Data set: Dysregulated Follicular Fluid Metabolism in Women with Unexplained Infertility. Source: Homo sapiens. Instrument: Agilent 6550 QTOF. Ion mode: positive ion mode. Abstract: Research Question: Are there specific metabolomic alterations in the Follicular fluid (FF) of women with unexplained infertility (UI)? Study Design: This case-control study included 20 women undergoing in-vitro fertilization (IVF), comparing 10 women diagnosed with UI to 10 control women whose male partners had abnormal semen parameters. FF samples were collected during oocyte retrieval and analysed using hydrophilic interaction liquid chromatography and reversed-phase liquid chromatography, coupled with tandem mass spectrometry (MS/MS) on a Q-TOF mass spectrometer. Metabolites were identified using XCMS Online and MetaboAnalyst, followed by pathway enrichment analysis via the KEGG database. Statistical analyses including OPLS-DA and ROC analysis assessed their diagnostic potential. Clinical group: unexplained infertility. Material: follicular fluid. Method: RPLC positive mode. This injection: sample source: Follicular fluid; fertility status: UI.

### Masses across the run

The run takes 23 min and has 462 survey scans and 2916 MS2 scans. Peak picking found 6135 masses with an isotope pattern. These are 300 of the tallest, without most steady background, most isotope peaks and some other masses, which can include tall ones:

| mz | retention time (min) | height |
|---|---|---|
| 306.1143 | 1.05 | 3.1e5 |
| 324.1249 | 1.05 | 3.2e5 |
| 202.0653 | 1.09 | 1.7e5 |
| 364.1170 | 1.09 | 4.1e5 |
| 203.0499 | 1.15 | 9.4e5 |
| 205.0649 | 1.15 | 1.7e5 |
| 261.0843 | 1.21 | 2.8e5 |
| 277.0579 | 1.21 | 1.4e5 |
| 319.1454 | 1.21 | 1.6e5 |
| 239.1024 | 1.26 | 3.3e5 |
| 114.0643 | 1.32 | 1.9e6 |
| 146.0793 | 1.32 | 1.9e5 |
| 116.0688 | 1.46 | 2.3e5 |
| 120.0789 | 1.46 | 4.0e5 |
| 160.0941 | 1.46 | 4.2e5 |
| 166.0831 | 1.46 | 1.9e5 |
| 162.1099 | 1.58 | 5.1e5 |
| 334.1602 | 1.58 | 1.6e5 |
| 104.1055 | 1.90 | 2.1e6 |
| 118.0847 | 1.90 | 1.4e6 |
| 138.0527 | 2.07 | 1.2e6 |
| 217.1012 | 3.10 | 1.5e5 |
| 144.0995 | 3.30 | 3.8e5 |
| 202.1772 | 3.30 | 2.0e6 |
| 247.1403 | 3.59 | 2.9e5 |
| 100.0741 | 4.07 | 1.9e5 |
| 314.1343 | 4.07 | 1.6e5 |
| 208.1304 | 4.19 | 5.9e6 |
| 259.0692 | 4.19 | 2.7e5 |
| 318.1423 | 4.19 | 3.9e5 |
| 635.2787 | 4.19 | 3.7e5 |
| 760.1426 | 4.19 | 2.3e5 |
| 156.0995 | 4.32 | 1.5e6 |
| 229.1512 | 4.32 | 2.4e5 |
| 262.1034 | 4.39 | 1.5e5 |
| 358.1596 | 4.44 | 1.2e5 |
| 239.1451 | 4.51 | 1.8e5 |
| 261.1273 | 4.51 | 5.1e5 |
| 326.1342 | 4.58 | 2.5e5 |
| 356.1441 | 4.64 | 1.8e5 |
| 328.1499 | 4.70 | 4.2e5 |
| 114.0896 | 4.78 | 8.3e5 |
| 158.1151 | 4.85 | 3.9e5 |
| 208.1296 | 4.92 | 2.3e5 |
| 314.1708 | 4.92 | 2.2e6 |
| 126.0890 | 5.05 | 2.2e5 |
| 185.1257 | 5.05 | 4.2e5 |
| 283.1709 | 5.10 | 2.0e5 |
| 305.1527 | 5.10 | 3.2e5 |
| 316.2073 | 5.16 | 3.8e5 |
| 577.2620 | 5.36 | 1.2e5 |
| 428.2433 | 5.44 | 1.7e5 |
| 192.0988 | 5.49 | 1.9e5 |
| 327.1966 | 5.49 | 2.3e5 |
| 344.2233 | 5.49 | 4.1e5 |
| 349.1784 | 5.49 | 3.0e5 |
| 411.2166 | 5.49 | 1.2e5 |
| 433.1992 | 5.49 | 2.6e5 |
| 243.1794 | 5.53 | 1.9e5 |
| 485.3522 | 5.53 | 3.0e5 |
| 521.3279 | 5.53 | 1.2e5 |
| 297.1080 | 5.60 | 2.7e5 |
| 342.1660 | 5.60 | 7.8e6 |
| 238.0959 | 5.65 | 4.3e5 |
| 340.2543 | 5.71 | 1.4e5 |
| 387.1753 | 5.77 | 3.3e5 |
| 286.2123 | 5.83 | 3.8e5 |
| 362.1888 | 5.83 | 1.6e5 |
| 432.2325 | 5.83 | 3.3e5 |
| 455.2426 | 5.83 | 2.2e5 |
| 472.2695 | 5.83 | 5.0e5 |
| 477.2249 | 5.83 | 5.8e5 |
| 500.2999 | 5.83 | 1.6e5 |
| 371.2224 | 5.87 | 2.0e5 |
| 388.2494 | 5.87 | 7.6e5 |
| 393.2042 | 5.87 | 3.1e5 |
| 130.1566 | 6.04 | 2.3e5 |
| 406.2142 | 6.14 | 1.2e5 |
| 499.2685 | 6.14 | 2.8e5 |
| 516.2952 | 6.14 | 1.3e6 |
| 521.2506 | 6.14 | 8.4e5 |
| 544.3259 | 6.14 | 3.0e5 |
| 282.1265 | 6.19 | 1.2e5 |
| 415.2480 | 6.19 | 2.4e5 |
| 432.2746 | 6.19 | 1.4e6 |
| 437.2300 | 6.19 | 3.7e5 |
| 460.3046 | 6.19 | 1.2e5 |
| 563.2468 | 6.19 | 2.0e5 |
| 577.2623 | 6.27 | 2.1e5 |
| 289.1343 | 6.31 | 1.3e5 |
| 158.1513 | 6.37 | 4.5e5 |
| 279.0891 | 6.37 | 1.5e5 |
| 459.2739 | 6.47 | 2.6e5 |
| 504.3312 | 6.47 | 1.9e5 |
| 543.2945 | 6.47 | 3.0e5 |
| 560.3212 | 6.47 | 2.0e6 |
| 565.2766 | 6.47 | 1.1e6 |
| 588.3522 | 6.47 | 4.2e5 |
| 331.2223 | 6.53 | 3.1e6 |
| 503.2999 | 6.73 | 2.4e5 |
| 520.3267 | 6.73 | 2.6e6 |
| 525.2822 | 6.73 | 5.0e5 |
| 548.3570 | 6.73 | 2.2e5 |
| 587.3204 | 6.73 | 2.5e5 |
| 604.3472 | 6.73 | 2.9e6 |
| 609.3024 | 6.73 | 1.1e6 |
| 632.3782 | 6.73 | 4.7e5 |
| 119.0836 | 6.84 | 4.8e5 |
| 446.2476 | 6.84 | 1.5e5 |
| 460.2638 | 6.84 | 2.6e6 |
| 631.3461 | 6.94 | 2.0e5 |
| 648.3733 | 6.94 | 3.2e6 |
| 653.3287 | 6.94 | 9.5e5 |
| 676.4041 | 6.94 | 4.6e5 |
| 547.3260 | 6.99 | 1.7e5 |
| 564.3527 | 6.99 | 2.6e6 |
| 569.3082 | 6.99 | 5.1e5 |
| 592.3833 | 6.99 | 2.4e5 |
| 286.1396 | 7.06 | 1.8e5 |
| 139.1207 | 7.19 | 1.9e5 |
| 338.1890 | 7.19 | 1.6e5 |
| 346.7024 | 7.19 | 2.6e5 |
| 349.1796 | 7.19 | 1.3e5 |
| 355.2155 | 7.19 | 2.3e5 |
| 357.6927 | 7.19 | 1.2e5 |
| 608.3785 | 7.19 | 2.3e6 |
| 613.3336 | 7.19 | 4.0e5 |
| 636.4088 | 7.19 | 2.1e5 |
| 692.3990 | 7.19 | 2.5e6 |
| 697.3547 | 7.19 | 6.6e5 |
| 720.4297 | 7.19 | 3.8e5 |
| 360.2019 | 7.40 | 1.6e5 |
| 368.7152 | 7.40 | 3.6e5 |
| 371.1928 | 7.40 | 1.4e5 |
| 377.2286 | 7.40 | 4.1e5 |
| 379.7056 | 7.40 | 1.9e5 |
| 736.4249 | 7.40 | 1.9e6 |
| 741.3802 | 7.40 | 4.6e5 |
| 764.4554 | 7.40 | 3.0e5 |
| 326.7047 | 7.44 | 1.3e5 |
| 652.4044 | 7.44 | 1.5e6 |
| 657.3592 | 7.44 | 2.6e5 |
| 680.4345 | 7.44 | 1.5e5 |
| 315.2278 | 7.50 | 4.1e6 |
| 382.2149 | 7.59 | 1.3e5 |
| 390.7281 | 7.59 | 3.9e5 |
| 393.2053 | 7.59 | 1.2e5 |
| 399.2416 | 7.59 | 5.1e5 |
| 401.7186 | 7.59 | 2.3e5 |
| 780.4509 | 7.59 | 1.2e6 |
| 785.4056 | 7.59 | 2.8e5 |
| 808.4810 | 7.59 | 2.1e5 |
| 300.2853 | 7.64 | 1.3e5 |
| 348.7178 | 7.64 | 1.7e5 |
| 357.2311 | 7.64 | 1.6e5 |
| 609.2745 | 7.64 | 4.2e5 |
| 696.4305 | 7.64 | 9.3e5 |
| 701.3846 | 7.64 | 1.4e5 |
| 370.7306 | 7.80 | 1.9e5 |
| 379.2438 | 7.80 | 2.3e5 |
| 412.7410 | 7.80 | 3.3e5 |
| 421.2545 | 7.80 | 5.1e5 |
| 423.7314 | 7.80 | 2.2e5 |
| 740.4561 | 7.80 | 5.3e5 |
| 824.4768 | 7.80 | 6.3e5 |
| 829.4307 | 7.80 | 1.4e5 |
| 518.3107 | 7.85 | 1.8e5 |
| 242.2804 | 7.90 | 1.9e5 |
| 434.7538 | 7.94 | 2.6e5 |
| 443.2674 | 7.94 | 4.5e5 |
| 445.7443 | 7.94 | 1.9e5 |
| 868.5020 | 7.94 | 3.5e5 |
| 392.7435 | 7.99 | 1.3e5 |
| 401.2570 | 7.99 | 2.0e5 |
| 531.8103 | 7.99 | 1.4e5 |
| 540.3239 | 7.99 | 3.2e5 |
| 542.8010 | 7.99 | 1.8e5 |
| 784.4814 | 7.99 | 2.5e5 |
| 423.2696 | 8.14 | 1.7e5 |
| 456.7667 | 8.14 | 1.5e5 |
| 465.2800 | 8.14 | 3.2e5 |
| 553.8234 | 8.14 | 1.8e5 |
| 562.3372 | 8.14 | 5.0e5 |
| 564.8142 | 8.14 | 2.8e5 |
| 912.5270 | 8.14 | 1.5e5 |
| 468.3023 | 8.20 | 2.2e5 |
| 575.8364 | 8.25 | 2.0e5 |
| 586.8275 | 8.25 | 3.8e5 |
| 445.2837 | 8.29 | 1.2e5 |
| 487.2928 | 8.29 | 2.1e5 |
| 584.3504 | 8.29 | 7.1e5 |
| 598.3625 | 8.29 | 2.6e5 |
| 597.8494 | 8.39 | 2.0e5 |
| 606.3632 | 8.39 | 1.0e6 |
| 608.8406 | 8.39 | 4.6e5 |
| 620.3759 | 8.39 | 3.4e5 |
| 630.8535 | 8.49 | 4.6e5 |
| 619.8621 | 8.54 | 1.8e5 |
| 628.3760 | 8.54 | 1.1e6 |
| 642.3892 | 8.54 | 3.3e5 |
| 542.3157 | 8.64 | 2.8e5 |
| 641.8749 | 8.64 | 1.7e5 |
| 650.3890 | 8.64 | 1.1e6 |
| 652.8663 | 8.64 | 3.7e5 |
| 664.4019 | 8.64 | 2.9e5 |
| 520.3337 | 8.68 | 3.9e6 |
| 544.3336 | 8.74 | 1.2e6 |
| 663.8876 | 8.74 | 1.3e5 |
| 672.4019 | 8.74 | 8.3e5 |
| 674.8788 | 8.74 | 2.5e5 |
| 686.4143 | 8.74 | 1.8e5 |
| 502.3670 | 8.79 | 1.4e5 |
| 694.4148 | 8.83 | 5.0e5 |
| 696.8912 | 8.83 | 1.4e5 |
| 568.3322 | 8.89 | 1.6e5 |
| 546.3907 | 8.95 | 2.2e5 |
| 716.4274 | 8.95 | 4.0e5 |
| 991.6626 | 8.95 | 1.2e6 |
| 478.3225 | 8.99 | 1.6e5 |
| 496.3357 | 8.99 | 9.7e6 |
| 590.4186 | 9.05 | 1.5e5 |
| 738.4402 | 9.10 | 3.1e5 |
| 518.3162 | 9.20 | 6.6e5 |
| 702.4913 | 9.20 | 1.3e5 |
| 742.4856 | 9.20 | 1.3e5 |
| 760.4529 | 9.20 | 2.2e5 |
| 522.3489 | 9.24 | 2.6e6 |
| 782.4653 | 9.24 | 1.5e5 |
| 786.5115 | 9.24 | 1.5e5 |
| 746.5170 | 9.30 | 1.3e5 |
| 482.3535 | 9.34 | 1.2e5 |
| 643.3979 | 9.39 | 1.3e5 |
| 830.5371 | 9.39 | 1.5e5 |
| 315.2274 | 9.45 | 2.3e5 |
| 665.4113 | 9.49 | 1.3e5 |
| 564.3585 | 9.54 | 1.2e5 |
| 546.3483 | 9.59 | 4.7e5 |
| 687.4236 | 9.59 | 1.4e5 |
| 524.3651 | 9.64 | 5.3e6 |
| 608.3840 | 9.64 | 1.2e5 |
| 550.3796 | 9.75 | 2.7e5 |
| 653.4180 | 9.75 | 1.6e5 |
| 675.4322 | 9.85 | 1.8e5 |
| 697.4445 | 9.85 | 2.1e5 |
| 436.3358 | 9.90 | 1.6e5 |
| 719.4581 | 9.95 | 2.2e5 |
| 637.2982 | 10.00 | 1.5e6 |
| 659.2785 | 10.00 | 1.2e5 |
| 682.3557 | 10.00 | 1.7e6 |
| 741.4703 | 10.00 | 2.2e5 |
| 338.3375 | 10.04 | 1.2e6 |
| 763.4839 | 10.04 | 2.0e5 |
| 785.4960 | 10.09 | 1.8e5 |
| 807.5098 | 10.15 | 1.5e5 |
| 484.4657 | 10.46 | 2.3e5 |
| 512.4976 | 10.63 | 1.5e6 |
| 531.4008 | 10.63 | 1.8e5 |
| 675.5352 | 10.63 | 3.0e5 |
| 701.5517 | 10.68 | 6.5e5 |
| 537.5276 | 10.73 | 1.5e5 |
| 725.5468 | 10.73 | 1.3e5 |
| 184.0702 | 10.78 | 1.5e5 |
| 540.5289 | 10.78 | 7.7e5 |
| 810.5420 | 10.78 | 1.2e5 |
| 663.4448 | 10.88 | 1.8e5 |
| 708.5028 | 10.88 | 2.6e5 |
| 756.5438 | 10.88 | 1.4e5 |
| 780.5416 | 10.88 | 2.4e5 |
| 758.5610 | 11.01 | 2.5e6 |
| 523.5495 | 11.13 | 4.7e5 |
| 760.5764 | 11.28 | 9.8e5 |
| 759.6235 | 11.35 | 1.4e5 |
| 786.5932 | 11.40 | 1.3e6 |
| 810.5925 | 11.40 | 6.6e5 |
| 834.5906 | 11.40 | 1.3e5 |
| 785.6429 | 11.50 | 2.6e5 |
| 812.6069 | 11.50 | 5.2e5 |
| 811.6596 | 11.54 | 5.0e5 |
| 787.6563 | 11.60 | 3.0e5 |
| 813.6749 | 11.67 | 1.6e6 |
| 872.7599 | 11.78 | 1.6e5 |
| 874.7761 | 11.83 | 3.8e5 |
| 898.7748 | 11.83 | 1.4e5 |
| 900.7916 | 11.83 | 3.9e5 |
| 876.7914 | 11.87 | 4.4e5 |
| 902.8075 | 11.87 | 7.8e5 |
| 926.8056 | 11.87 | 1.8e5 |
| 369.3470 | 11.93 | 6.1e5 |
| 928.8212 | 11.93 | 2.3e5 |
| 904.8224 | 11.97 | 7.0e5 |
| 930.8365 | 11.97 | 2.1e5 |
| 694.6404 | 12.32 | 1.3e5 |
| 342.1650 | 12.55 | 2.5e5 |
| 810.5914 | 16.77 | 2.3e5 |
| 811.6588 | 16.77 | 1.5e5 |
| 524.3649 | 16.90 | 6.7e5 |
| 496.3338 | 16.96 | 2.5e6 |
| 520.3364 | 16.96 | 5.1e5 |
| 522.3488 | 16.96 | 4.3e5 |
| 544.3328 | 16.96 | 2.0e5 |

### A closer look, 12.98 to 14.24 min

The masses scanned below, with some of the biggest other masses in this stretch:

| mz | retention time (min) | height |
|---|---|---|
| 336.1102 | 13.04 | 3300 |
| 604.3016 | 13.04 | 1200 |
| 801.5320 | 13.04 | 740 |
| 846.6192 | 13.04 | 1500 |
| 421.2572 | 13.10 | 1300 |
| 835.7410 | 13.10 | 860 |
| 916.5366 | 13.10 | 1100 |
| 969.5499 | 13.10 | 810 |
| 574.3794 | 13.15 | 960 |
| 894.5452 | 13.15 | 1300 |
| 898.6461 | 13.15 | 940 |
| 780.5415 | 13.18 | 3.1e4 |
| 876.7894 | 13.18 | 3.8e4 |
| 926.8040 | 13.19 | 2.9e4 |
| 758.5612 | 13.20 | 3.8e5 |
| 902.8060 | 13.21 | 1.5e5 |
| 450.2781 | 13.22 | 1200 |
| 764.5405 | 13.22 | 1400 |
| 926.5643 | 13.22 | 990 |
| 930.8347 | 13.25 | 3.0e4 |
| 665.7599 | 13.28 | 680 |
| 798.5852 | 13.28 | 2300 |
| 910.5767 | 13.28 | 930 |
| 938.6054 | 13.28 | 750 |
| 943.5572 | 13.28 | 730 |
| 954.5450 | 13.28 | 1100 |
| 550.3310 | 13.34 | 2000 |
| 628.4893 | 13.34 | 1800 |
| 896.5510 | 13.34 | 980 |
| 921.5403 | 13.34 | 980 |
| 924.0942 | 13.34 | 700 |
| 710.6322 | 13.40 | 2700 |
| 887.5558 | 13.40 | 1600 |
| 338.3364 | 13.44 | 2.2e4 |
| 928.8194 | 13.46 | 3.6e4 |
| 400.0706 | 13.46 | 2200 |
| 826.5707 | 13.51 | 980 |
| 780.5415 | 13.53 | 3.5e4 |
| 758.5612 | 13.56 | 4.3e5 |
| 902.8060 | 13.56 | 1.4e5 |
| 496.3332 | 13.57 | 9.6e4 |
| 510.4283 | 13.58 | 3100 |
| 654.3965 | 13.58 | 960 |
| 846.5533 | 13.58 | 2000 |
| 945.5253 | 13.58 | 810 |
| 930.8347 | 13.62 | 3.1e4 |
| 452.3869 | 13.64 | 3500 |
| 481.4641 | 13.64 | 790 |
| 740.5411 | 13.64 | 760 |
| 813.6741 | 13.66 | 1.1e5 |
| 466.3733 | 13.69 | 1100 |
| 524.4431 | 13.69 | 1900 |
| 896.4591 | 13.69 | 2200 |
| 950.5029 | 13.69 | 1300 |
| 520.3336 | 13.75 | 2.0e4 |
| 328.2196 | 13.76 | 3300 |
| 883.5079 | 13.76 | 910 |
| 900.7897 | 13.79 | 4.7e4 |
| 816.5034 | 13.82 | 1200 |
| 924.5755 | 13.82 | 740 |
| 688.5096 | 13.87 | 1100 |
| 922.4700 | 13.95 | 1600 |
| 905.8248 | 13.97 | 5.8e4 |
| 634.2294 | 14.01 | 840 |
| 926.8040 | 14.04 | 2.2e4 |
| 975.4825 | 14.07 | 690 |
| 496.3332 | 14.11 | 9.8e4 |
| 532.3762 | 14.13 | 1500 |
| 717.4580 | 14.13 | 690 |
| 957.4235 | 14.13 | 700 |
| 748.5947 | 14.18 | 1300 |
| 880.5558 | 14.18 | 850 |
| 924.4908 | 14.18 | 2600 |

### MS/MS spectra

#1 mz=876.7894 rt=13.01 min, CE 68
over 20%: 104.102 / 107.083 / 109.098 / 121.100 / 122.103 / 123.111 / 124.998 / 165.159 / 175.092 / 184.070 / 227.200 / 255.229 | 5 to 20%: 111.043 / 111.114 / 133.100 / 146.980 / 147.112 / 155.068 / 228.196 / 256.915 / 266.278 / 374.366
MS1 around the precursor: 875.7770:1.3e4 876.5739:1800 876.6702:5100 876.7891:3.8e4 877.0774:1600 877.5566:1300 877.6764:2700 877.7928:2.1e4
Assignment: Small ions: 133.100 C10H13+, 121.100 C9H13+.

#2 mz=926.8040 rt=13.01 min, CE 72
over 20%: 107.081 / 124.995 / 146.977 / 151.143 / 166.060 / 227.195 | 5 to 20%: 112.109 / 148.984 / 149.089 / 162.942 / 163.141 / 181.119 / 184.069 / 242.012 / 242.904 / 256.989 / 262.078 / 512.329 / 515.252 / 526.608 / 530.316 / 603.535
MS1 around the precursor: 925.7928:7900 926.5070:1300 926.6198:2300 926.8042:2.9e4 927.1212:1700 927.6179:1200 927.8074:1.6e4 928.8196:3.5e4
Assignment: Best ion formula, uncertain: C59H108NO6+. A better scan would help confirm this. Some main peaks are unassigned, so the spectrum may be mixed.

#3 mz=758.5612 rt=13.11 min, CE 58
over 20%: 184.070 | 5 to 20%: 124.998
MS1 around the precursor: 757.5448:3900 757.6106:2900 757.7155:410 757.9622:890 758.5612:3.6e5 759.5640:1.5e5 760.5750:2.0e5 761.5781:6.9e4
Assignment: Ion formula C42H81NO8P+; adduct and structure open. A better scan would help confirm this.

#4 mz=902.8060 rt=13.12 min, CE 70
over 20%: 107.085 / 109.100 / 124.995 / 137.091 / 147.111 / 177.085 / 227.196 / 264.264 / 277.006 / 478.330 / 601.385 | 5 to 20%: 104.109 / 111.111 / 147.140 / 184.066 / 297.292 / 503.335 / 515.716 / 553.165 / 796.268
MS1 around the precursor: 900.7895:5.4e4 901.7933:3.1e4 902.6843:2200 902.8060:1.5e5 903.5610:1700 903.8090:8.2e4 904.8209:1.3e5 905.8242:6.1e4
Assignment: Ion formula C57H108NO6+; adduct and structure open. A better scan would help confirm this. Some main peaks are unassigned, so the spectrum may be mixed.

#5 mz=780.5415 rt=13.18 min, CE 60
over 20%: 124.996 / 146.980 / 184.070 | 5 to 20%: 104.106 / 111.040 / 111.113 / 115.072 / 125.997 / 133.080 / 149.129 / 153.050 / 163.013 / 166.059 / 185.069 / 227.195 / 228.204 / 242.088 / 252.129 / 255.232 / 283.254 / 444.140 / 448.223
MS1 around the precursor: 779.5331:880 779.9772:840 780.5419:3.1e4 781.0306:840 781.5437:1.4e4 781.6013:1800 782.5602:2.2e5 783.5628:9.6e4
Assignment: Best ion formula, uncertain: C42H80NNaO8P+. Another ion of the same compound would help confirm this.
Annotated peaks: m/z 153.050 C6H10NaO3+; m/z 146.980 C2H5NaO4P+; m/z 111.040 C4H8NaO2+; m/z 104.106 C5H14NO+

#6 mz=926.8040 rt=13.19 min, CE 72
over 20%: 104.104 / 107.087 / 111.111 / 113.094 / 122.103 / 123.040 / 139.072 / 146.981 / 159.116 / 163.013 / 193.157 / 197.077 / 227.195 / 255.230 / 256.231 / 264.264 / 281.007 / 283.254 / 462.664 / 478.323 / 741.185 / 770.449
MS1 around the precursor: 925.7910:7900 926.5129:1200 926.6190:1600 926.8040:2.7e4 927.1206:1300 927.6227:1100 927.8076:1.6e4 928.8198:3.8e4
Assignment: Best ion formula, uncertain: C59H108NO6+. A better scan would help confirm this. Some main peaks are unassigned, so the spectrum may be mixed.

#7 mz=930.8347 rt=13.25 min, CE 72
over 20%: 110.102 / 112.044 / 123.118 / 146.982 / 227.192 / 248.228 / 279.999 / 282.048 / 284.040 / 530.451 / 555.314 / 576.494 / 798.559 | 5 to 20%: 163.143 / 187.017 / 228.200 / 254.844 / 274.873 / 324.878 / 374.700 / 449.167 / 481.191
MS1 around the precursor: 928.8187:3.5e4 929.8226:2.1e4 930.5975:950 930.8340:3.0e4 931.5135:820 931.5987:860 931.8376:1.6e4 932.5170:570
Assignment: Best ion formula, uncertain: C59H110NO6+. What was isolated is the M+2 isotope of that ion.

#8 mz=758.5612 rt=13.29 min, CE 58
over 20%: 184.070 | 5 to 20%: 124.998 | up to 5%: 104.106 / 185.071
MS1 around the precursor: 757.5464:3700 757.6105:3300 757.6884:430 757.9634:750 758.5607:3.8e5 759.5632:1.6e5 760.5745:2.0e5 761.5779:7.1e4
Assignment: Ion formula C42H81NO8P+; adduct and structure open. A better scan would help confirm this.

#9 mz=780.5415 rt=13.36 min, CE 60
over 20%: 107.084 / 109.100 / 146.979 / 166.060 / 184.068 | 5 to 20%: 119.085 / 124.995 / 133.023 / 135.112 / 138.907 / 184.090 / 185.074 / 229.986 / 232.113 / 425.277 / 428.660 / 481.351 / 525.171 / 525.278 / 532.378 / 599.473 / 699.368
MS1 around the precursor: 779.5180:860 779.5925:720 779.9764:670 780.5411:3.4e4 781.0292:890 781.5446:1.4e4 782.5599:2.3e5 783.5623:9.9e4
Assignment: Best ion formula, uncertain: C42H80NNaO8P+. Another ion of the same compound would help confirm this.
Annotated peaks: m/z 525.278 C25H45NNaO7P+•; m/z 232.113 C8H19NNaO5+; m/z 119.085 C9H11+; m/z 109.100 C8H13+

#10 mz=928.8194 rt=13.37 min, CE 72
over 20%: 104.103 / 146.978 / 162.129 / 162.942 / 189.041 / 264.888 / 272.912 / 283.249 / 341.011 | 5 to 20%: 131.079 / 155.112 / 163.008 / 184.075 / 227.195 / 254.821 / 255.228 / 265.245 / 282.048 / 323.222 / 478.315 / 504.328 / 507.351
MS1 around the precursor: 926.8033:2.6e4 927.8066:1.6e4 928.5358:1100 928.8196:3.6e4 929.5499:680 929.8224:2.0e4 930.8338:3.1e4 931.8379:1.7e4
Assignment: Best ion formula, uncertain: C59H108NO6+. What was isolated is the M+2 isotope of that ion.

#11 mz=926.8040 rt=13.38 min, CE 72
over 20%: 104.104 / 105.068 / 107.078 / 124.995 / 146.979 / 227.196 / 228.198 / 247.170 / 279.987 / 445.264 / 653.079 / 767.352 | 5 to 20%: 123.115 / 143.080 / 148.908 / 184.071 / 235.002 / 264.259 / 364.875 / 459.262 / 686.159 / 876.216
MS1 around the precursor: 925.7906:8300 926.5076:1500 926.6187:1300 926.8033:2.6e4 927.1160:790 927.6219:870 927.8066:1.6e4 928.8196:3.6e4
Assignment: Best ion formula, uncertain: C59H108NO6+. A better scan would help confirm this. Some main peaks are unassigned, so the spectrum may be mixed.

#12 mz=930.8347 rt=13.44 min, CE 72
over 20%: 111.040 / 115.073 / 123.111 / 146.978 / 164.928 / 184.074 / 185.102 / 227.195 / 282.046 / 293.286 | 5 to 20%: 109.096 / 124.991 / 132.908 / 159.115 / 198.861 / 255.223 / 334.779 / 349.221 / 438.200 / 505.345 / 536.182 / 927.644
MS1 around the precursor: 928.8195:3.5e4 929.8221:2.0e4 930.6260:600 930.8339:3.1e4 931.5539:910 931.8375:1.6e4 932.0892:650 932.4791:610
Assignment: Best ion formula, uncertain: C59H110NO6+. What was isolated is the M+2 isotope of that ion.

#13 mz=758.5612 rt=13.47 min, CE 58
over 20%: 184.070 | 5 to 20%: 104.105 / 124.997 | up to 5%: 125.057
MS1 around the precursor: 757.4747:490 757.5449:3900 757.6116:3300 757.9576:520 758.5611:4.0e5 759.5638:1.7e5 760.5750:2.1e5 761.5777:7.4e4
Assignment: Ion formula C42H81NO8P+; adduct and structure open. A better scan would help confirm this.

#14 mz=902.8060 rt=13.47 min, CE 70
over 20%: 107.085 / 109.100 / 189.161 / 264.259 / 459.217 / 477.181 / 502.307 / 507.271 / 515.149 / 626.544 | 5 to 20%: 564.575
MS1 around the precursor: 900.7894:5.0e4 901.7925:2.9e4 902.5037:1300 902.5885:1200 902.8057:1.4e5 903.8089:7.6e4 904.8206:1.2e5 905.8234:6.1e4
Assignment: Ion formula C57H108NO6+; adduct and structure open. A better scan would help confirm this.

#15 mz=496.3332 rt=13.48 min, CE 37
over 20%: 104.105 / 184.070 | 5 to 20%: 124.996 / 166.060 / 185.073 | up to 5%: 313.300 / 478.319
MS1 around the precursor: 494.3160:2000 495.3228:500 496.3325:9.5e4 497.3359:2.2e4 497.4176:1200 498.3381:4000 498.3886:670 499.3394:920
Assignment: Ion formula C24H51NO7P+; adduct and structure open. A better scan would help confirm this.

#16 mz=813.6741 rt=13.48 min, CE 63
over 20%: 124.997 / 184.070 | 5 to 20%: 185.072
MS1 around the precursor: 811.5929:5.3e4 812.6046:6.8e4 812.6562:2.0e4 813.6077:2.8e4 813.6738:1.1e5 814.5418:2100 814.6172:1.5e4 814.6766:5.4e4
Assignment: Ion formula C47H94N2O6P+; adduct and structure open. A better scan would help confirm this.

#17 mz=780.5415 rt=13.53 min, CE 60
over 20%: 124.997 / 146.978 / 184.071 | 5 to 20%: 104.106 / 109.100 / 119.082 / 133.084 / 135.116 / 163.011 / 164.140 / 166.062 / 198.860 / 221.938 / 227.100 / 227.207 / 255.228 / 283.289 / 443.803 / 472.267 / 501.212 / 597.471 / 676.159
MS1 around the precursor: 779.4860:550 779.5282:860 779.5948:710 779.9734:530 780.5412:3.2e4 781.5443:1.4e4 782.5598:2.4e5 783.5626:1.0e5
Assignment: Best ion formula, uncertain: C42H80NNaO8P+. Another ion of the same compound would help confirm this.

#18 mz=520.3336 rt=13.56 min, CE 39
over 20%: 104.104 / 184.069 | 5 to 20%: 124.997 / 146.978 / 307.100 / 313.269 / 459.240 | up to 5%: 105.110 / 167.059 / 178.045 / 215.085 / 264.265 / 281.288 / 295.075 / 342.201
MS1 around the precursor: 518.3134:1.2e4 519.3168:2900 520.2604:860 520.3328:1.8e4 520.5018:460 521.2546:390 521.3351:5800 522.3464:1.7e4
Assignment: Ion formula C26H51NO7P+; adduct and structure open. A better scan would help confirm this.

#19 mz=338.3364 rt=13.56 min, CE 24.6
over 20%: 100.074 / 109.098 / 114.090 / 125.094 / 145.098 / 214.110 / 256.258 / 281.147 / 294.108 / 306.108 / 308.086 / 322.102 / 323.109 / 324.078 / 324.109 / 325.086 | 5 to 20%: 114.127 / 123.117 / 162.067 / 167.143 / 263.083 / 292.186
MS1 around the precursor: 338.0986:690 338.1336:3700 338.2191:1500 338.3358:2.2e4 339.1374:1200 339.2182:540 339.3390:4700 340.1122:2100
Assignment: Small ions: 114.127 C7H16N+.

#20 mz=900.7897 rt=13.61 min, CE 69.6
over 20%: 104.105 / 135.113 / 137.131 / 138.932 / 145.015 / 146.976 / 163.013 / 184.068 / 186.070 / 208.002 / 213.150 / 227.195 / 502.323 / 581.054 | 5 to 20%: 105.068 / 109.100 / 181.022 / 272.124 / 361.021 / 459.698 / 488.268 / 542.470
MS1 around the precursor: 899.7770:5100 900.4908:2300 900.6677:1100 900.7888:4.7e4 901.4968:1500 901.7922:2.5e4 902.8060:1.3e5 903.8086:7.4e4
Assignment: Ion formula C57H106NO6+; adduct and structure open. A better scan would help confirm this. Some main peaks are unassigned, so the spectrum may be mixed.

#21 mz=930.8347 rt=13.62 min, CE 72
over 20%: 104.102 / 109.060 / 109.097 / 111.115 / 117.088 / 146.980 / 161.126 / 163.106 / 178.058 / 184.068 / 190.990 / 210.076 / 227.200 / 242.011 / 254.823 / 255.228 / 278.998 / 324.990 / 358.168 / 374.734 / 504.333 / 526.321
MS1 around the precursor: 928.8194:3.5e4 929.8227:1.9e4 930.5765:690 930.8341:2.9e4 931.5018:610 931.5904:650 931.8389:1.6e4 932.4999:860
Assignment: Best ion formula, uncertain: C59H110NO6+. What was isolated is the M+2 isotope of that ion.

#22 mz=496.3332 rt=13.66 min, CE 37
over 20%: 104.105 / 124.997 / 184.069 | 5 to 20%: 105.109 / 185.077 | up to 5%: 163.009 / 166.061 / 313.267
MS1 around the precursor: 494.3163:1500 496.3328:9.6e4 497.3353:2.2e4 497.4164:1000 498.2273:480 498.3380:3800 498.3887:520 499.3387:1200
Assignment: Ion formula C24H51NO7P+; adduct and structure open. A better scan would help confirm this.

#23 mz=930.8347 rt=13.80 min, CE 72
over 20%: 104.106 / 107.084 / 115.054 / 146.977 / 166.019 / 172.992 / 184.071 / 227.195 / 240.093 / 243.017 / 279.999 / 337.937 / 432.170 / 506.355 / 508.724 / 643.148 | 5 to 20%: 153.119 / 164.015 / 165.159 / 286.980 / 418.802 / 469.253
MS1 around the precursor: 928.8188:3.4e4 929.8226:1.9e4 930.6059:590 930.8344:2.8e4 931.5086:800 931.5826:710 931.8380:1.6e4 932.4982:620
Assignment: Small ions: 107.084 C8H11+, 104.106 C5H14NO+. Often a marker: 104.106 (choline); isomers are possible.

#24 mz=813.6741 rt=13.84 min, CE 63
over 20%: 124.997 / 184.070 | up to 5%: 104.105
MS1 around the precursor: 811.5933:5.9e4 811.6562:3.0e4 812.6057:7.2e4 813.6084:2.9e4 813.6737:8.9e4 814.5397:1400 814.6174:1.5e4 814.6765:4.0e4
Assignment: Ion formula C47H94N2O6P+; adduct and structure open. A better scan would help confirm this.

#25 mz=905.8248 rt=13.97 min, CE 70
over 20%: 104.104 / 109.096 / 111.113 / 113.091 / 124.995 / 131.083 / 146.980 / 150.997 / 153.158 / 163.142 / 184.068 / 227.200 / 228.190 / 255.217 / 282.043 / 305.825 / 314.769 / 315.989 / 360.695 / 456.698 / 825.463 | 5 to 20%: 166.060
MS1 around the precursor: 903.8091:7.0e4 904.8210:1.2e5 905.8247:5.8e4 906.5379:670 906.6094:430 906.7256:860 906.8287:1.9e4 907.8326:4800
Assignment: Best ion formula, uncertain: C57H110NO6+. What was isolated is the M+1 isotope of that ion.

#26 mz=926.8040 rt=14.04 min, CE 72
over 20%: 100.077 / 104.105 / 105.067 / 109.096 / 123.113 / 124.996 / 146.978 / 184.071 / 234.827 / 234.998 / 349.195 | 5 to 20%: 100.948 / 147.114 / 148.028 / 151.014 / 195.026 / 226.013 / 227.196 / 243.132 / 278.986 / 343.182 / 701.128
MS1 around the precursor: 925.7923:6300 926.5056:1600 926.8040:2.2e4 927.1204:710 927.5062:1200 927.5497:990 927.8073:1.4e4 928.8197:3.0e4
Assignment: Best ion formula, uncertain: C59H108NO6+. A better scan would help confirm this. Some main peaks are unassigned, so the spectrum may be mixed.

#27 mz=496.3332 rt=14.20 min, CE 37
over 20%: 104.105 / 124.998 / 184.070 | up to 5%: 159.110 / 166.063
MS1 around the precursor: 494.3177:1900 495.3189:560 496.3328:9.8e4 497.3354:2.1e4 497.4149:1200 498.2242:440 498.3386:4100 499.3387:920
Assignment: Best ion formula, uncertain: C24H51NO7P+. Another ion of the same compound would help confirm this.

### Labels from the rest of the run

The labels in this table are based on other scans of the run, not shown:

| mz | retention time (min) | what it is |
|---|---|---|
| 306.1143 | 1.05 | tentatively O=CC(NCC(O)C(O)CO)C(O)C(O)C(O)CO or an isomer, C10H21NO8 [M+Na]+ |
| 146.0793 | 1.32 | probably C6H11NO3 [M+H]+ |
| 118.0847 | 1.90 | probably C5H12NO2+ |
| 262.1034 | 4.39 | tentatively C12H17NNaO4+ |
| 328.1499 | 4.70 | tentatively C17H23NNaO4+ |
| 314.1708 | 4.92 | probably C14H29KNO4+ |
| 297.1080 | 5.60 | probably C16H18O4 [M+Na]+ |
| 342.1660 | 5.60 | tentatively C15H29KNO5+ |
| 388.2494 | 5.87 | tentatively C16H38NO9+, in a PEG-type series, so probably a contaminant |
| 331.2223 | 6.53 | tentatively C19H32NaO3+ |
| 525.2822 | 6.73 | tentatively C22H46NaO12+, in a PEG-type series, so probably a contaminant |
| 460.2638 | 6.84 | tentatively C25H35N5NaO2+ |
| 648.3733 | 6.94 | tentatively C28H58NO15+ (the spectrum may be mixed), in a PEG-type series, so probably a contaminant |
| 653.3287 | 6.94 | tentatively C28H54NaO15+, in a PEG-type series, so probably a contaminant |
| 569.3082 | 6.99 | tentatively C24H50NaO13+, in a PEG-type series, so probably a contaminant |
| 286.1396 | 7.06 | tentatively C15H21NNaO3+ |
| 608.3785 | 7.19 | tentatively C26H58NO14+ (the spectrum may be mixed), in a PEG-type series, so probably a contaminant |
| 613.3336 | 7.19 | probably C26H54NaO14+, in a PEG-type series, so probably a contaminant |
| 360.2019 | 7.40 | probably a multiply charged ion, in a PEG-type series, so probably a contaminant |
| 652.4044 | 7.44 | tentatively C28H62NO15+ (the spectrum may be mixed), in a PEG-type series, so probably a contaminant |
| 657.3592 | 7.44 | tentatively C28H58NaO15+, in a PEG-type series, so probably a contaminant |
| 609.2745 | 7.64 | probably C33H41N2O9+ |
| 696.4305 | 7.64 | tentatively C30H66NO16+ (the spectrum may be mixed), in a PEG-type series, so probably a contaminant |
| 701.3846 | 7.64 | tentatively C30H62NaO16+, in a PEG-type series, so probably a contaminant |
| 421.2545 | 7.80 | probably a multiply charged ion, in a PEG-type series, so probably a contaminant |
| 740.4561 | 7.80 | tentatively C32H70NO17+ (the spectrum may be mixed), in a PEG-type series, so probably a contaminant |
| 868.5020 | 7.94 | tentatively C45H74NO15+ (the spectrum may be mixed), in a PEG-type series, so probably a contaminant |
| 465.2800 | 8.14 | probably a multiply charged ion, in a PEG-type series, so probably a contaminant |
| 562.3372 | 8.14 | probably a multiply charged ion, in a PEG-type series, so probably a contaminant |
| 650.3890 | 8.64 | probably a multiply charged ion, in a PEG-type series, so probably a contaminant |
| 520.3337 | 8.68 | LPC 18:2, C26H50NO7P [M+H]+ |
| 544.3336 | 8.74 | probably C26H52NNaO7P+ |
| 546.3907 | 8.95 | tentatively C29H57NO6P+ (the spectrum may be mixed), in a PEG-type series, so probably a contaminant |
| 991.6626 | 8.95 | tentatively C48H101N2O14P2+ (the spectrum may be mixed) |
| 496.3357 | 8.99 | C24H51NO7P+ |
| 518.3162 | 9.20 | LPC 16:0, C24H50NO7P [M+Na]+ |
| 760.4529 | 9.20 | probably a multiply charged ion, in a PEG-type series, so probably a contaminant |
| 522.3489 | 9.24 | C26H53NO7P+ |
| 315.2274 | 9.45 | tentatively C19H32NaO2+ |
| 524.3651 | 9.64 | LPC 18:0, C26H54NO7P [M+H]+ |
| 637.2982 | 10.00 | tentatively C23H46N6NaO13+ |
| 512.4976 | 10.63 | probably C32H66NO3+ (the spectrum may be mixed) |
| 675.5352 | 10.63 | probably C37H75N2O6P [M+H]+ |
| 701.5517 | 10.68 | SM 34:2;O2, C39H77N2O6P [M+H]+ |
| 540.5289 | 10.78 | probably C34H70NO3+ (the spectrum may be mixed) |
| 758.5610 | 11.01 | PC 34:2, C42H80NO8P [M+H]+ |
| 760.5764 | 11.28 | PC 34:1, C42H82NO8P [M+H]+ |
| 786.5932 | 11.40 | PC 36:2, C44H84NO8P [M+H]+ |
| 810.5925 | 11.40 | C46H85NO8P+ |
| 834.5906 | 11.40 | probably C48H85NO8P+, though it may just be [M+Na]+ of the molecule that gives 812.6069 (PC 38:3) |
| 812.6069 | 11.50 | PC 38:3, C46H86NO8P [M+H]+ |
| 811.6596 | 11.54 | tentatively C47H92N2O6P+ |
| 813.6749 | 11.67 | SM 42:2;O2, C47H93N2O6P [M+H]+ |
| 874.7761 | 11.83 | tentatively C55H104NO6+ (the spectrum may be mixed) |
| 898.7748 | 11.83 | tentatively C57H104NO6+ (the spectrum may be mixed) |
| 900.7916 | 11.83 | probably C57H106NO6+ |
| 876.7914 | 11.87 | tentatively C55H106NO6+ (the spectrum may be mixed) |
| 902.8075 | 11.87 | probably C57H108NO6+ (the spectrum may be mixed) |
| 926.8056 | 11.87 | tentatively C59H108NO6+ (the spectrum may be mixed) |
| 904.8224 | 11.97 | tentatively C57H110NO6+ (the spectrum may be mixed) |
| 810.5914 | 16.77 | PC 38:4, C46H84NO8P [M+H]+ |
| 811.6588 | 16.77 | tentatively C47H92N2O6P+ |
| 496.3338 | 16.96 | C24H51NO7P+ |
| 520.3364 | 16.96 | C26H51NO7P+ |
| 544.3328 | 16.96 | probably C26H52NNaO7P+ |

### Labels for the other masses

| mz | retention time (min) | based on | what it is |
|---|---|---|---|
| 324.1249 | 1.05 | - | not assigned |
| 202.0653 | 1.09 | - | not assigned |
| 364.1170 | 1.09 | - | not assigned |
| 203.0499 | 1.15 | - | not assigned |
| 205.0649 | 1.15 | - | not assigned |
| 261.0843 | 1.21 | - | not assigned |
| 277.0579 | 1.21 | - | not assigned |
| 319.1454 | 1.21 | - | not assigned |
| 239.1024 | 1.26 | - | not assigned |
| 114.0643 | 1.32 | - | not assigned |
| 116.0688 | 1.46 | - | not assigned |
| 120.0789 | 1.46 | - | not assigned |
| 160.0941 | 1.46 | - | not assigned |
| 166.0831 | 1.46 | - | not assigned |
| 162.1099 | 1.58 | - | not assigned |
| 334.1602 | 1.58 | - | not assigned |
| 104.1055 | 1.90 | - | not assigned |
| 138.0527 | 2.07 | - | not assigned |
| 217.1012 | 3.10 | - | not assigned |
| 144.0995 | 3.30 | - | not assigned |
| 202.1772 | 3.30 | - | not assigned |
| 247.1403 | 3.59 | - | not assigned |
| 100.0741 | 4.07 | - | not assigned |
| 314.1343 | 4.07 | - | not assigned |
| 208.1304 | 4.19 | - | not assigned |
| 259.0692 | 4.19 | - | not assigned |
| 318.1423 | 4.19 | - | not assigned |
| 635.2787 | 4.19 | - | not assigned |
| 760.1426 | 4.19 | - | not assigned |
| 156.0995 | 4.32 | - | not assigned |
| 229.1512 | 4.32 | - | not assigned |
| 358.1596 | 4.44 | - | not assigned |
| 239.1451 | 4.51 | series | likely an ethoxylated polymer, one of a series 44.026 Da apart in neutral mass |
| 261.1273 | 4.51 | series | likely an ethoxylated polymer, one of a series 44.026 Da apart in neutral mass |
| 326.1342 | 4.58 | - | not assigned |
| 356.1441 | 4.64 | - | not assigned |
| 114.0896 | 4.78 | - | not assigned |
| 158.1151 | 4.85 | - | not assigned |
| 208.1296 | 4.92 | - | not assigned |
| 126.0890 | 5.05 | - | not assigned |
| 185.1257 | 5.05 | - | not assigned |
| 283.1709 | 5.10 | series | likely an ethoxylated polymer, one of a series 44.026 Da apart in neutral mass |
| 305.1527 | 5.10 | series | likely an ethoxylated polymer, one of a series 44.026 Da apart in neutral mass |
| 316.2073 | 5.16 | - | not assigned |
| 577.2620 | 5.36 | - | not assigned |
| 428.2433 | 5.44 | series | likely an ethoxylated polymer, one of a series 44.026 Da apart in neutral mass |
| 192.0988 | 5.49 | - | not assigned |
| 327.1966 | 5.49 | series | likely an ethoxylated polymer, one of a series 44.026 Da apart in neutral mass |
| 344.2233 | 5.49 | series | likely an ethoxylated polymer, one of a series 44.026 Da apart in neutral mass |
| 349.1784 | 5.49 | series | likely an ethoxylated polymer, one of a series 44.026 Da apart in neutral mass |
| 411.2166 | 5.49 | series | likely an ethoxylated polymer, one of a series 44.026 Da apart in neutral mass |
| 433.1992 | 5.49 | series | likely an ethoxylated polymer, one of a series 44.026 Da apart in neutral mass |
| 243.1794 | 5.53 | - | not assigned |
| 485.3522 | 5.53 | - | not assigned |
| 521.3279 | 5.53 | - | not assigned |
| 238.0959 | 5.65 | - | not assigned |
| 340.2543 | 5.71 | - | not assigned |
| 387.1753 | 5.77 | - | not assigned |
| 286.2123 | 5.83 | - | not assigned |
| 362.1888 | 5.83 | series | likely an ethoxylated polymer, one of a series 44.026 Da apart in neutral mass |
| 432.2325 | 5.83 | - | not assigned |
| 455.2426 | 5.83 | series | likely an ethoxylated polymer, one of a series 44.026 Da apart in neutral mass |
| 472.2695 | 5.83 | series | likely an ethoxylated polymer, one of a series 44.026 Da apart in neutral mass |
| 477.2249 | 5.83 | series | likely an ethoxylated polymer, one of a series 44.026 Da apart in neutral mass |
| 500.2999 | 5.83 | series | likely an ethoxylated polymer, one of a series 44.026 Da apart in neutral mass |
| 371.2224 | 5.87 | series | likely an ethoxylated polymer, one of a series 44.026 Da apart in neutral mass |
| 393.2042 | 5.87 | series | likely an ethoxylated polymer, one of a series 44.026 Da apart in neutral mass |
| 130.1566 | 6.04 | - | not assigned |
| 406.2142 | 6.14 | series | likely an ethoxylated polymer, one of a series 44.026 Da apart in neutral mass |
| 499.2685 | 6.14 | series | likely an ethoxylated polymer, one of a series 44.026 Da apart in neutral mass |
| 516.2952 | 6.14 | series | likely an ethoxylated polymer, one of a series 44.026 Da apart in neutral mass |
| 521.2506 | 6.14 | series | likely an ethoxylated polymer, one of a series 44.026 Da apart in neutral mass |
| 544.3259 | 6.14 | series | likely an ethoxylated polymer, one of a series 44.026 Da apart in neutral mass |
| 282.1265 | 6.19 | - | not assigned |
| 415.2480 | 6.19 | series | likely an ethoxylated polymer, one of a series 44.026 Da apart in neutral mass |
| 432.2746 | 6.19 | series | likely an ethoxylated polymer, one of a series 44.026 Da apart in neutral mass |
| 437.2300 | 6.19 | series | likely an ethoxylated polymer, one of a series 44.026 Da apart in neutral mass |
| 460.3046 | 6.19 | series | likely an ethoxylated polymer, one of a series 44.026 Da apart in neutral mass |
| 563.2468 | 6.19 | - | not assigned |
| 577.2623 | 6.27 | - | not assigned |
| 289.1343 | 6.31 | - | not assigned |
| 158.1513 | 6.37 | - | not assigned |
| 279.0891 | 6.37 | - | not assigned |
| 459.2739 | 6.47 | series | likely an ethoxylated polymer, one of a series 44.026 Da apart in neutral mass |
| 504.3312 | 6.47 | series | likely an ethoxylated polymer, one of a series 44.026 Da apart in neutral mass |
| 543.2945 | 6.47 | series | likely an ethoxylated polymer, one of a series 44.026 Da apart in neutral mass |
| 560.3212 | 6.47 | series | likely an ethoxylated polymer, one of a series 44.026 Da apart in neutral mass |
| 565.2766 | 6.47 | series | likely an ethoxylated polymer, one of a series 44.026 Da apart in neutral mass |
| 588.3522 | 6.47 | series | likely an ethoxylated polymer, one of a series 44.026 Da apart in neutral mass |
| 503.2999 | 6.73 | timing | probably [M+H]+ of the molecule that gives 525.2822 (tentatively C22H46O12), in a PEG-type series, so probably a contaminant |
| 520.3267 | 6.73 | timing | probably [M+NH4]+ of the molecule that gives 525.2822 (tentatively C22H46O12), in a PEG-type series, so probably a contaminant |
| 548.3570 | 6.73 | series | likely an ethoxylated polymer, one of a series 44.026 Da apart in neutral mass |
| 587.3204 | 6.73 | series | likely an ethoxylated polymer, one of a series 44.026 Da apart in neutral mass |
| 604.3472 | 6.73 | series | likely an ethoxylated polymer, one of a series 44.026 Da apart in neutral mass |
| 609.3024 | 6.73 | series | likely an ethoxylated polymer, one of a series 44.026 Da apart in neutral mass |
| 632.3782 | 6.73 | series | likely an ethoxylated polymer, one of a series 44.026 Da apart in neutral mass |
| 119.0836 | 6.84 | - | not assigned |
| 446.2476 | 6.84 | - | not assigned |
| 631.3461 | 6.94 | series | likely an ethoxylated polymer, one of a series 44.026 Da apart in neutral mass |
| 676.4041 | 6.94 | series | likely an ethoxylated polymer, one of a series 44.026 Da apart in neutral mass |
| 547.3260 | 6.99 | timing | probably [M+H]+ of the molecule that gives 569.3082 (tentatively C24H50O13), in a PEG-type series, so probably a contaminant |
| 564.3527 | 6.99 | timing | probably [M+NH4]+ of the molecule that gives 569.3082 (tentatively C24H50O13), in a PEG-type series, so probably a contaminant |
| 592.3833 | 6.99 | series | likely an ethoxylated polymer, one of a series 44.026 Da apart in neutral mass |
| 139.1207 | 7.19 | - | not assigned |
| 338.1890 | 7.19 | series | likely an ethoxylated polymer, one of a series 44.026 Da apart in neutral mass |
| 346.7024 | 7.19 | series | likely an ethoxylated polymer, one of a series 44.026 Da apart in neutral mass |
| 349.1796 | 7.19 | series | likely an ethoxylated polymer, one of a series 44.026 Da apart in neutral mass |
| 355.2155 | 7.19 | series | likely an ethoxylated polymer, one of a series 44.026 Da apart in neutral mass |
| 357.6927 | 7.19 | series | likely an ethoxylated polymer, one of a series 44.026 Da apart in neutral mass |
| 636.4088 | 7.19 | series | likely an ethoxylated polymer, one of a series 44.026 Da apart in neutral mass |
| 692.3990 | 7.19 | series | likely an ethoxylated polymer, one of a series 44.026 Da apart in neutral mass |
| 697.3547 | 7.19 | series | likely an ethoxylated polymer, one of a series 44.026 Da apart in neutral mass |
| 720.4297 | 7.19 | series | likely an ethoxylated polymer, one of a series 44.026 Da apart in neutral mass |
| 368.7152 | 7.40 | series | likely an ethoxylated polymer, one of a series 44.026 Da apart in neutral mass |
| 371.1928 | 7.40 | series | likely an ethoxylated polymer, one of a series 44.026 Da apart in neutral mass |
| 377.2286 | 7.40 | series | likely an ethoxylated polymer, one of a series 44.026 Da apart in neutral mass |
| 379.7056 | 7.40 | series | likely an ethoxylated polymer, one of a series 44.026 Da apart in neutral mass |
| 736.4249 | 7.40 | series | likely an ethoxylated polymer, one of a series 44.026 Da apart in neutral mass |
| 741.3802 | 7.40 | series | likely an ethoxylated polymer, one of a series 44.026 Da apart in neutral mass |
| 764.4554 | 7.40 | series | likely an ethoxylated polymer, one of a series 44.026 Da apart in neutral mass |
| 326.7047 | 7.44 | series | likely an ethoxylated polymer, one of a series 44.026 Da apart in neutral mass |
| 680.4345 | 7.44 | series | likely an ethoxylated polymer, one of a series 44.026 Da apart in neutral mass |
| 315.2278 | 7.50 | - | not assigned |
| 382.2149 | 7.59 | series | likely an ethoxylated polymer, one of a series 44.026 Da apart in neutral mass |
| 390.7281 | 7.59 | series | likely an ethoxylated polymer, one of a series 44.026 Da apart in neutral mass |
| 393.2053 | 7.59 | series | likely an ethoxylated polymer, one of a series 44.026 Da apart in neutral mass |
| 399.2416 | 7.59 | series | likely an ethoxylated polymer, one of a series 44.026 Da apart in neutral mass |
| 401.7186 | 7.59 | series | likely an ethoxylated polymer, one of a series 44.026 Da apart in neutral mass |
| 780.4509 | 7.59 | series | likely an ethoxylated polymer, one of a series 44.026 Da apart in neutral mass |
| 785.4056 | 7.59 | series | likely an ethoxylated polymer, one of a series 44.026 Da apart in neutral mass |
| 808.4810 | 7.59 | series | likely an ethoxylated polymer, one of a series 44.026 Da apart in neutral mass |
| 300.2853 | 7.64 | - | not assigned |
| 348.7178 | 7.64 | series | likely an ethoxylated polymer, one of a series 44.026 Da apart in neutral mass |
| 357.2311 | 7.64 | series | likely an ethoxylated polymer, one of a series 44.026 Da apart in neutral mass |
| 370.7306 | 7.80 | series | likely an ethoxylated polymer, one of a series 44.026 Da apart in neutral mass |
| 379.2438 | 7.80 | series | likely an ethoxylated polymer, one of a series 44.026 Da apart in neutral mass |
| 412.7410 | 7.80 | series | likely an ethoxylated polymer, one of a series 44.026 Da apart in neutral mass |
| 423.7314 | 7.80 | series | likely an ethoxylated polymer, one of a series 44.026 Da apart in neutral mass |
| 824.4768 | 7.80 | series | likely an ethoxylated polymer, one of a series 44.026 Da apart in neutral mass |
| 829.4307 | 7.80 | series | likely an ethoxylated polymer, one of a series 44.026 Da apart in neutral mass |
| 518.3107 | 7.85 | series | likely an ethoxylated polymer, one of a series 44.026 Da apart in neutral mass |
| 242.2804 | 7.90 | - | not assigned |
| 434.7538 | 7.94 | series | likely an ethoxylated polymer, one of a series 44.026 Da apart in neutral mass |
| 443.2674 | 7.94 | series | likely an ethoxylated polymer, one of a series 44.026 Da apart in neutral mass |
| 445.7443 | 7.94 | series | likely an ethoxylated polymer, one of a series 44.026 Da apart in neutral mass |
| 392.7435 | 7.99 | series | likely an ethoxylated polymer, one of a series 44.026 Da apart in neutral mass |
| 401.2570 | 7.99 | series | likely an ethoxylated polymer, one of a series 44.026 Da apart in neutral mass |
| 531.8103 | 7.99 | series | likely an ethoxylated polymer, one of a series 44.026 Da apart in neutral mass |
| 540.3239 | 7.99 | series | likely an ethoxylated polymer, one of a series 44.026 Da apart in neutral mass |
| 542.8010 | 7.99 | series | likely an ethoxylated polymer, one of a series 44.026 Da apart in neutral mass |
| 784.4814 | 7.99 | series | likely an ethoxylated polymer, one of a series 44.026 Da apart in neutral mass |
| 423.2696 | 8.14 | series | likely an ethoxylated polymer, one of a series 44.026 Da apart in neutral mass |
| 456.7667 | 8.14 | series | likely an ethoxylated polymer, one of a series 44.026 Da apart in neutral mass |
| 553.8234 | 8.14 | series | likely an ethoxylated polymer, one of a series 44.026 Da apart in neutral mass |
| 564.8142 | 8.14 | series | likely an ethoxylated polymer, one of a series 44.026 Da apart in neutral mass |
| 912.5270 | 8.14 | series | likely an ethoxylated polymer, one of a series 44.026 Da apart in neutral mass |
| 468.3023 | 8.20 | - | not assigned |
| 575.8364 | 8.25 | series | likely an ethoxylated polymer, one of a series 44.026 Da apart in neutral mass |
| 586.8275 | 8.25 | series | likely an ethoxylated polymer, one of a series 44.026 Da apart in neutral mass |
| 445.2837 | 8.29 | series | likely an ethoxylated polymer, one of a series 44.026 Da apart in neutral mass |
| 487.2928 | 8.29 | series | likely an ethoxylated polymer, one of a series 44.026 Da apart in neutral mass |
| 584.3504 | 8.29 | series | likely an ethoxylated polymer, one of a series 44.026 Da apart in neutral mass |
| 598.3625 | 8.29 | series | likely an ethoxylated polymer, one of a series 44.026 Da apart in neutral mass |
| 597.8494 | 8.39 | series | likely an ethoxylated polymer, one of a series 44.026 Da apart in neutral mass |
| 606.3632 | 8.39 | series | likely an ethoxylated polymer, one of a series 44.026 Da apart in neutral mass |
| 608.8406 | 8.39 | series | likely an ethoxylated polymer, one of a series 44.026 Da apart in neutral mass |
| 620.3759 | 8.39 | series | likely an ethoxylated polymer, one of a series 44.026 Da apart in neutral mass |
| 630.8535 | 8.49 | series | likely an ethoxylated polymer, one of a series 44.026 Da apart in neutral mass |
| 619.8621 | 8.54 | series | likely an ethoxylated polymer, one of a series 44.026 Da apart in neutral mass |
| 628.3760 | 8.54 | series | likely an ethoxylated polymer, one of a series 44.026 Da apart in neutral mass |
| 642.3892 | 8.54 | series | likely an ethoxylated polymer, one of a series 44.026 Da apart in neutral mass |
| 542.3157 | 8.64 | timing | probably [M+Na]+ of the molecule that gives 520.3337 (LPC 18:2) |
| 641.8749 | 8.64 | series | likely an ethoxylated polymer, one of a series 44.026 Da apart in neutral mass |
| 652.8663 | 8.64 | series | likely an ethoxylated polymer, one of a series 44.026 Da apart in neutral mass |
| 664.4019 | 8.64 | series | likely an ethoxylated polymer, one of a series 44.026 Da apart in neutral mass |
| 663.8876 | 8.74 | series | likely an ethoxylated polymer, one of a series 44.026 Da apart in neutral mass |
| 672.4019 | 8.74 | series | likely an ethoxylated polymer, one of a series 44.026 Da apart in neutral mass |
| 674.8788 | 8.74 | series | likely an ethoxylated polymer, one of a series 44.026 Da apart in neutral mass |
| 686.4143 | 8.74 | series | likely an ethoxylated polymer, one of a series 44.026 Da apart in neutral mass |
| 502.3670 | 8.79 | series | likely an ethoxylated polymer, one of a series 44.026 Da apart in neutral mass |
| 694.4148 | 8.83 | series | likely an ethoxylated polymer, one of a series 44.026 Da apart in neutral mass |
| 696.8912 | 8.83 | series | likely an ethoxylated polymer, one of a series 44.026 Da apart in neutral mass |
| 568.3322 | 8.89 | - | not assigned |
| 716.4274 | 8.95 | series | likely an ethoxylated polymer, one of a series 44.026 Da apart in neutral mass |
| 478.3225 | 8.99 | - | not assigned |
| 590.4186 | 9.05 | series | likely an ethoxylated polymer, one of a series 44.026 Da apart in neutral mass |
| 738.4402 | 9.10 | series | likely an ethoxylated polymer, one of a series 44.026 Da apart in neutral mass |
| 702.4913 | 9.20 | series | likely an ethoxylated polymer, one of a series 44.026 Da apart in neutral mass |
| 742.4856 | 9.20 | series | likely an ethoxylated polymer, one of a series 44.026 Da apart in neutral mass |
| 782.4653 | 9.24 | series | likely an ethoxylated polymer, one of a series 44.026 Da apart in neutral mass |
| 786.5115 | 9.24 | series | likely an ethoxylated polymer, one of a series 44.026 Da apart in neutral mass |
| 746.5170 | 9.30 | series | likely an ethoxylated polymer, one of a series 44.026 Da apart in neutral mass |
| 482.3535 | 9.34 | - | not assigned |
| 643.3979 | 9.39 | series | likely an ethoxylated polymer, one of a series 44.026 Da apart in neutral mass |
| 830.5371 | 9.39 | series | likely an ethoxylated polymer, one of a series 44.026 Da apart in neutral mass |
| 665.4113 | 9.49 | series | likely an ethoxylated polymer, one of a series 44.026 Da apart in neutral mass |
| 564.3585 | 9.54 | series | likely an ethoxylated polymer, one of a series 44.026 Da apart in neutral mass |
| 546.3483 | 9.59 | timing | probably [M+Na]+ of the molecule that gives 524.3651 (LPC 18:0) |
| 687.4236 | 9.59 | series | likely an ethoxylated polymer, one of a series 44.026 Da apart in neutral mass |
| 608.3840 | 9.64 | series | likely an ethoxylated polymer, one of a series 44.026 Da apart in neutral mass |
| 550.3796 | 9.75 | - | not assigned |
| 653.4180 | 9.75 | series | likely an ethoxylated polymer, one of a series 44.026 Da apart in neutral mass |
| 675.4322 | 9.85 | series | likely an ethoxylated polymer, one of a series 44.026 Da apart in neutral mass |
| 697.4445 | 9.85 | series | likely an ethoxylated polymer, one of a series 44.026 Da apart in neutral mass |
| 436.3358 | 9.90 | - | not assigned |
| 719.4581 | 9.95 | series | likely an ethoxylated polymer, one of a series 44.026 Da apart in neutral mass |
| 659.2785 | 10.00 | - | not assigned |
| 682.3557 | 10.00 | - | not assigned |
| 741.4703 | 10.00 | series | likely an ethoxylated polymer, one of a series 44.026 Da apart in neutral mass |
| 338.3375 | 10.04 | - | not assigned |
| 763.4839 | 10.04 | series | likely an ethoxylated polymer, one of a series 44.026 Da apart in neutral mass |
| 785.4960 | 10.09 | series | likely an ethoxylated polymer, one of a series 44.026 Da apart in neutral mass |
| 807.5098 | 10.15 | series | likely an ethoxylated polymer, one of a series 44.026 Da apart in neutral mass |
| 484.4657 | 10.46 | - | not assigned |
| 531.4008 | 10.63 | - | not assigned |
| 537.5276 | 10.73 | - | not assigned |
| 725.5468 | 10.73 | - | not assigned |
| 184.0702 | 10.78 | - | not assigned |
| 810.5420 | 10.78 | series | likely an ethoxylated polymer, one of a series 44.026 Da apart in neutral mass |
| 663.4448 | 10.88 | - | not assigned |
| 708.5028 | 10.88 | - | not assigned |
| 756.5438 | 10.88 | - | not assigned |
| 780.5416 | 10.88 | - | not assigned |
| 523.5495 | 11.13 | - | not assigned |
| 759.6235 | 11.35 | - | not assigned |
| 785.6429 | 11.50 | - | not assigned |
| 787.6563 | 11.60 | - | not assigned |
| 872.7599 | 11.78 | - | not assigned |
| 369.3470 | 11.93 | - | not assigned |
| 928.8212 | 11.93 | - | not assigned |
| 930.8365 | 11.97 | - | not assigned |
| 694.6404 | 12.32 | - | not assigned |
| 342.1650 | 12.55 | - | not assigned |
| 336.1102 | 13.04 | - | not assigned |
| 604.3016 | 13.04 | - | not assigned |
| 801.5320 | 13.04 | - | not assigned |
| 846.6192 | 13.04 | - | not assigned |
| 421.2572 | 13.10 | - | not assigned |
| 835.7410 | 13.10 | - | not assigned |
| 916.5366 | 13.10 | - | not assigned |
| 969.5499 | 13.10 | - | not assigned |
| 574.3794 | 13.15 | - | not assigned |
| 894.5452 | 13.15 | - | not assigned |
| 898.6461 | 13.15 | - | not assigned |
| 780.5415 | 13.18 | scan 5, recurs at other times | tentatively C42H80NNaO8P+ (perhaps background, or a peak's tail) |
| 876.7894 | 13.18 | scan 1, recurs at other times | not assigned (perhaps background, or a peak's tail) |
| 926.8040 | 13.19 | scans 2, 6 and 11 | tentatively C59H108NO6+ (the spectrum may be mixed) |
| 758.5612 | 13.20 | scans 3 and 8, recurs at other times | probably C42H81NO8P+ (perhaps background, or a peak's tail) |
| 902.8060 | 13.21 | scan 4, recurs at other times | probably C57H108NO6+ (the spectrum may be mixed) (perhaps background, or a peak's tail) |
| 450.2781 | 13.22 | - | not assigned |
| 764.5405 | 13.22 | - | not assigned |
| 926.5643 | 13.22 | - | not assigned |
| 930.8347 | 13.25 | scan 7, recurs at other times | perhaps an isotope peak of C59H110NO6+ (perhaps background, or a peak's tail) |
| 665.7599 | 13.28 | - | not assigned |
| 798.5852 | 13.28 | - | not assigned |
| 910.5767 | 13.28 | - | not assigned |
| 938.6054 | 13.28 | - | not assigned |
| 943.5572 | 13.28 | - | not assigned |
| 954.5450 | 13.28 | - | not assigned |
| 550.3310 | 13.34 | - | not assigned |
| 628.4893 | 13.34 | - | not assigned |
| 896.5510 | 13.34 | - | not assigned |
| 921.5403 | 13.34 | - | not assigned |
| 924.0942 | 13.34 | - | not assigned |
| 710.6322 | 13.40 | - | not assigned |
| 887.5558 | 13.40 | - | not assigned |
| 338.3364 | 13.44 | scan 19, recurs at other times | not assigned (perhaps background, or a peak's tail) |
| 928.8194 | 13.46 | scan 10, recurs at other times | perhaps an isotope peak of C59H108NO6+ (perhaps background, or a peak's tail) |
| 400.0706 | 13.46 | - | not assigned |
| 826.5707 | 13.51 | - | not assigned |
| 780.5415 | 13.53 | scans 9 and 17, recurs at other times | tentatively C42H80NNaO8P+ (perhaps background, or a peak's tail) |
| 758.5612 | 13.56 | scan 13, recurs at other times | probably C42H81NO8P+ (perhaps background, or a peak's tail) |
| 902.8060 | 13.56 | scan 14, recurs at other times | probably C57H108NO6+ (perhaps background, or a peak's tail) |
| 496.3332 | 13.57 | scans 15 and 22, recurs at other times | probably C24H51NO7P+ (perhaps background, or a peak's tail) |
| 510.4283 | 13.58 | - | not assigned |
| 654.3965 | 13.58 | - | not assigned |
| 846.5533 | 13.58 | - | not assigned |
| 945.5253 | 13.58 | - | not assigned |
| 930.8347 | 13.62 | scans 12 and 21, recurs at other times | perhaps an isotope peak of C59H110NO6+ (perhaps background, or a peak's tail) |
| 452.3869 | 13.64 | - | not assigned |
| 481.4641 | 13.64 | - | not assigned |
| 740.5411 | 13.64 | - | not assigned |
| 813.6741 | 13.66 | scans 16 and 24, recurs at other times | probably C47H94N2O6P+ (perhaps background, or a peak's tail) |
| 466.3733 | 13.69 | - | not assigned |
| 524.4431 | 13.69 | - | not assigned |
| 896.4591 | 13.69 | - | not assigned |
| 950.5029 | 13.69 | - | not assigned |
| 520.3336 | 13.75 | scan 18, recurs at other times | probably C26H51NO7P+ (perhaps background, or a peak's tail) |
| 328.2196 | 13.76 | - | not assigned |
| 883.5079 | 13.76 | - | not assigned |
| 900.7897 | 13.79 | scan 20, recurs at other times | probably C57H106NO6+ (the spectrum may be mixed) (perhaps background, or a peak's tail) |
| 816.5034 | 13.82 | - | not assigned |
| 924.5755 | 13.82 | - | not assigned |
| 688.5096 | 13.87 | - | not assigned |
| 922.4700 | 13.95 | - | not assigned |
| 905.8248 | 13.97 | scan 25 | perhaps an isotope peak of C57H110NO6+ |
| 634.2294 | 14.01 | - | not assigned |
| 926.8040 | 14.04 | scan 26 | tentatively C59H108NO6+ (the spectrum may be mixed) |
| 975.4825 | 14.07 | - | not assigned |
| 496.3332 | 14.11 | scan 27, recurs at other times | tentatively C24H51NO7P+ (perhaps background, or a peak's tail) |
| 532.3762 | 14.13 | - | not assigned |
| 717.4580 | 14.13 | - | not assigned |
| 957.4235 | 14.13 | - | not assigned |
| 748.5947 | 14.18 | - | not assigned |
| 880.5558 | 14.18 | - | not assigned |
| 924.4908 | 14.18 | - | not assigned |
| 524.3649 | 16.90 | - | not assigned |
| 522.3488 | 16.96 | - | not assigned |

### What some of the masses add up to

- At 6.73 min, 3 masses probably come from one molecule, C22H46O12, in a PEG-type series, so probably a contaminant: 525.2822 [M+Na]+, 503.2999 [M+H]+ and 520.3267 [M+NH4]+.
- At 6.99 min, 3 masses probably come from one molecule, C24H50O13, in a PEG-type series, so probably a contaminant: 569.3082 [M+Na]+, 547.3260 [M+H]+ and 564.3527 [M+NH4]+.
- At 8.68 min, 2 masses probably come from one molecule, LPC 18:2 (C26H50NO7P): 520.3337 [M+H]+ and 542.3157 [M+Na]+.
- At 9.64 min, 2 masses probably come from one molecule, LPC 18:0 (C26H54NO7P): 524.3651 [M+H]+ and 546.3483 [M+Na]+.